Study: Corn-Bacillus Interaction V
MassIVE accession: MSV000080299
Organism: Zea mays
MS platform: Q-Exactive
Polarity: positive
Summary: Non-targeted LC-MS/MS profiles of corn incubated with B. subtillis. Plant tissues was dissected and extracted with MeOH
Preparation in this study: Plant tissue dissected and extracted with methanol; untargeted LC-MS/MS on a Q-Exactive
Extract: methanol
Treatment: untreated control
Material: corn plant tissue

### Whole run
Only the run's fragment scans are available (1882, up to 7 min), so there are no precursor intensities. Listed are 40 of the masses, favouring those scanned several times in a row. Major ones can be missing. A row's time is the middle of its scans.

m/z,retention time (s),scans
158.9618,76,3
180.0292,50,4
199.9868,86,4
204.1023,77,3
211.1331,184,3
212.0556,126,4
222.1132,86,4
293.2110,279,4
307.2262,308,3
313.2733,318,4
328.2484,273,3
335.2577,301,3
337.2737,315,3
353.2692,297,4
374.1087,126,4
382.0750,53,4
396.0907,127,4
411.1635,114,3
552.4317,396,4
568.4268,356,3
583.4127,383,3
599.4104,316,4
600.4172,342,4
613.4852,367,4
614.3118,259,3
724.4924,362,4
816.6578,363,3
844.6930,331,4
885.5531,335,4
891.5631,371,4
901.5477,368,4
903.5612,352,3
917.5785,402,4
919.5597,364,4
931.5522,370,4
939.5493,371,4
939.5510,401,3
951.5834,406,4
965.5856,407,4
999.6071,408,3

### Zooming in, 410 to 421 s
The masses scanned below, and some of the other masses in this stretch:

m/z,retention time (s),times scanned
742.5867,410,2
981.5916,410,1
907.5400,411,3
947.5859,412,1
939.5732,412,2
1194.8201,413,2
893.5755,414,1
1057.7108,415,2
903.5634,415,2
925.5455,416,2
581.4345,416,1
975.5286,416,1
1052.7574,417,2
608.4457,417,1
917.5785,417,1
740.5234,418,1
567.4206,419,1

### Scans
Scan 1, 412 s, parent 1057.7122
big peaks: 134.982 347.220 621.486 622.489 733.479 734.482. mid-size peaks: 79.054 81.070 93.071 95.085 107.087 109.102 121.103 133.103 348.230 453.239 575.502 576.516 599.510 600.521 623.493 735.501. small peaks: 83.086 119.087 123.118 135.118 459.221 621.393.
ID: Fragments with one fitting formula: 95.085 C7H11+, 81.070 C6H9+, 79.054 C6H7+.

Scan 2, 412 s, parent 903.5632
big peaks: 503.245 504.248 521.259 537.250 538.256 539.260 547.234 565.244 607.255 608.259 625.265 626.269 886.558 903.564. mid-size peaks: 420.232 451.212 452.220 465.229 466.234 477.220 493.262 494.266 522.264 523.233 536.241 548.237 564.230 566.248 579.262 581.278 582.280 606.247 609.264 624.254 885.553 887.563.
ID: Ion C55H75N4O7+, likely [M+H]+ of C55H74N4O7; structure open. This scan alone may not settle the call. Estimated probability 0.72.
Assigned peaks: 420.232: C30H30NO+ | 466.234: C26H32N3O5+ | 494.266: C28H36N3O5+ | 521.259: C34H35NO4+• | 523.233: C31H31N4O4+ | 536.241: C29H34N3O7+ | 537.250: C32H33N4O4+ | 538.256: C29H36N3O7+ | 547.234: C33H31N4O4+ | 565.244: C33H33N4O5+ | 579.262: C34H35N4O5+ | 581.278: C34H37N4O5+ | 606.247: C37H36NO7+ | 607.255: C35H35N4O6+ | 625.265: C35H37N4O7+ | 885.553: C55H73N4O6+ (loss of H2O) | 886.558: C55H74N4O6+• | 903.564: C55H75N4O7+ precursor
Ranked candidates for C55H74N4O7 [M+H]+: C=Cc1c(C)c2cc3nc(c4c5nc(cc6[nH]c(cc1[nH]2)c(C)c6CC)C(C)=C5C(=O)OC4(O)C(=O)OC)C(CCC(=O)OCC=C(C)CCCC(C)CCCC(C)CCCC(C)C)C3C, p=0.09 | CCC1=C(C)C2=NC1=CC1=C(C)C3=C(O)C(O)(C(=O)OC)C(=C4NC(=CC5=NC(=C2)C(C(C)=O)=C5C)C(C)C4CCC(=O)OCC=C(C)CCCC(C)CCCC(C)CCCC(C)C)C3=N1, p=0.05 | none of these, p=0.86

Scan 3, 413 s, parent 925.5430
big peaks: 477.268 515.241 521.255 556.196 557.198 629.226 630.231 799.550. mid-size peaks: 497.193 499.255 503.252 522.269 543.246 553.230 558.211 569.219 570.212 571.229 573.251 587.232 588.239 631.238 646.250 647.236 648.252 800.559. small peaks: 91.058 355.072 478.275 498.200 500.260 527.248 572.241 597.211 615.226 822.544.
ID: Comes out with scan 2, and the two masses fit one molecule, C55H74N4O7, as [M+H]+ there and [M+Na]+ here. The ion is then C55H74N4NaO7+.
Assigned peaks: 477.268: C22H38N4NaO6+ | 478.275: C33H36NO2+ | 498.200: C27H29N3NaO5+ | 527.248: C25H36N4NaO7+ | 543.246: C30H36N2NaO6+ | 553.230: C31H34N2NaO6+ | 569.219: C33H30N4NaO4+ | 573.251: C35H33N4O4+ | 588.239: C37H34NO6+ | 597.211: C34H30N4NaO5+ | 629.226: C36H34N2NaO7+ | 630.231: C36H35N2NaO7+• | 646.250: C36H37N3NaO7+

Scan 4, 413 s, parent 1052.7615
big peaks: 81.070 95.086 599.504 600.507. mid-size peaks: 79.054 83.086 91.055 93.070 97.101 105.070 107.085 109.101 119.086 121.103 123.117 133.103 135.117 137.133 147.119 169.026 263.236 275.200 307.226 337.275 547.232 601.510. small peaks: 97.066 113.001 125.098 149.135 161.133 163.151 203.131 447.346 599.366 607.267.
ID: Fragments with one fitting formula: 137.133 C10H17+, 135.117 C10H15+, 123.117 C9H15+, 119.086 C9H11+, 109.101 C8H13+, 107.085 C8H11+, 105.070 C8H9+, 97.101 C7H13+, 95.086 C7H11+, 93.070 C7H9+, 83.086 C6H11+, 81.070 C6H9+, 79.054 C6H7+.

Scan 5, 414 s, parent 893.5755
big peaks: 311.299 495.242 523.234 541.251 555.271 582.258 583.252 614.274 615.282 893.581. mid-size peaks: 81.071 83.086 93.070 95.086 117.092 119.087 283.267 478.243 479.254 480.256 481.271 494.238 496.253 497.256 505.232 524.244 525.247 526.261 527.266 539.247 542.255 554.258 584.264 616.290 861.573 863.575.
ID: Fragments with one fitting formula: 95.086 C7H11+, 93.070 C7H9+, 83.086 C6H11+, 81.071 C6H9+.

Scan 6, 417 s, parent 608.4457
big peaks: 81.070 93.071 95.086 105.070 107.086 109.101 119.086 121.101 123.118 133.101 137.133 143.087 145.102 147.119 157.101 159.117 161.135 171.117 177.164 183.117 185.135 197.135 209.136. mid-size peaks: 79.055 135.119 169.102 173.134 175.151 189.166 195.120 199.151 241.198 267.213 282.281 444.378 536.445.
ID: Ion formula C42H58NO2+; adduct and structure open. Another ion of the same compound would help confirm this. Estimated probability 0.94.
Assigned peaks: 79.055: C6H7+ | 81.070: C6H9+ | 93.071: C7H9+ | 95.086: C7H11+ | 105.070: C8H9+ | 107.086: C8H11+ | 109.101: C8H13+ | 119.086: C9H11+ | 121.101: C9H13+ | 133.101: C10H13+ | 137.133: C10H17+ | 145.102: C11H13+ | 157.101: C12H13+ | 159.117: C12H15+ | 169.102: C13H13+ | 171.117: C13H15+ | 177.164: C13H21+ | 183.117: C14H15+

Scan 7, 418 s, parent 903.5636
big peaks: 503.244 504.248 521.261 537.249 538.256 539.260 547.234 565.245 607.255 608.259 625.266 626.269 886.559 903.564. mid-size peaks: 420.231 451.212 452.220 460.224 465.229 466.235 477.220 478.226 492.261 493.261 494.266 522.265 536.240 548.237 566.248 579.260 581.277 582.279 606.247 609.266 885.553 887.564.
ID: [M+H]+ of C55H74N4O7; a weak lead is C=Cc1c(C)c2cc3nc(c4c5nc(cc6[nH]c(cc1[nH]2)c(C)c6CC)C(C)=C5C(=O)OC4(O)C(=O)OC)C(CCC(=O)OCC=C(C)CCCC(C)CCCC(C)CCCC(C)C)C3C or something close to it. Estimated probability 0.57.
Assigned peaks: 460.224: C27H30N3O4+ | 466.235: C26H32N3O5+ | 536.240: C29H34N3O7+ | 537.249: C32H33N4O4+ | 538.256: C29H36N3O7+ | 547.234: C33H31N4O4+ | 548.237: C30H34N3O7+ | 565.245: C33H33N4O5+ | 579.260: C34H35N4O5+ | 581.277: C34H37N4O5+ | 606.247: C37H36NO7+ | 607.255: C35H35N4O6+ | 625.266: C35H37N4O7+ | 885.553: C55H73N4O6+ (loss of H2O) | 886.559: C55H74N4O6+• | 903.564: C55H75N4O7+ precursor

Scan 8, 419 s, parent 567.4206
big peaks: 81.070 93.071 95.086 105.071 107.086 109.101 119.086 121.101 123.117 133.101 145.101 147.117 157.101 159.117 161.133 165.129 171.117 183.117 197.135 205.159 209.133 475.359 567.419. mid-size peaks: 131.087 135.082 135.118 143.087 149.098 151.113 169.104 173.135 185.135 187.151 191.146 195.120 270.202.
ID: Ion formula C40H55O2+; adduct and structure open. Estimated probability 0.99. Class: Prenol lipids.
Assigned peaks: 81.070: C6H9+ | 93.071: C7H9+ | 95.086: C7H11+ | 107.086: C8H11+ | 109.101: C8H13+ | 119.086: C9H11+ | 121.101: C9H13+ | 123.117: C9H15+ | 133.101: C10H13+ | 145.101: C11H13+ | 147.117: C11H15+ | 157.101: C12H13+ | 159.117: C12H15+ | 161.133: C12H17+ | 171.117: C13H15+ | 183.117: C14H15+ | 205.159: C14H21O+ | 209.133: C16H17+ | 475.359: C33H47O2+ (loss of C7H8) | 567.419: C40H55O2+ precursor

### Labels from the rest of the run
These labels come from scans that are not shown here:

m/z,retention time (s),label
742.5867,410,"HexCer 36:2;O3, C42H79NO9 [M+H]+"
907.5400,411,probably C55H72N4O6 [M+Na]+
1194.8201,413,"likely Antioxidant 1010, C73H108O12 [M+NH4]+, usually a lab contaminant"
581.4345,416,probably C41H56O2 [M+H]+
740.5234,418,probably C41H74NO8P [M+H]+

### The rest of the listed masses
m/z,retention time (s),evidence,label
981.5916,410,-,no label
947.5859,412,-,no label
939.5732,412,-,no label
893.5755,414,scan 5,no label
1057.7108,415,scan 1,no label
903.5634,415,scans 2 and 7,"tentatively C=Cc1c(C)c2cc3nc(c4c5nc(cc6[nH]c(cc1[nH]2)c(C)c6CC)C(C)=C5C(=O)OC4(O)C(=O)OC)C(CCC(=O)OCC=C(C)CCCC(C)CCCC(C)CCCC(C)C)C3C or an isomer, C55H74N4O7 [M+H]+"
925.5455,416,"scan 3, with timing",probably [M+Na]+ of the molecule that gives 903.5634 (C55H74N4O7)
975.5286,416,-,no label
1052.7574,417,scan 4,no label
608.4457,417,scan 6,probably C42H58NO2+
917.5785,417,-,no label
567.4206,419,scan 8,C40H55O2+

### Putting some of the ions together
- At 415 s, 2 masses probably come from one molecule, tentatively C=Cc1c(C)c2cc3nc(c4c5nc(cc6[nH]c(cc1[nH]2)c(C)c6CC)C(C)=C5C(=O)OC4(O)C(=O)OC)C(CCC(=O)OCC=C(C)CCCC(C)CCCC(C)CCCC(C)C)C3C or an isomer (C55H74N4O7): 903.5634 [M+H]+ and 925.5455 [M+Na]+.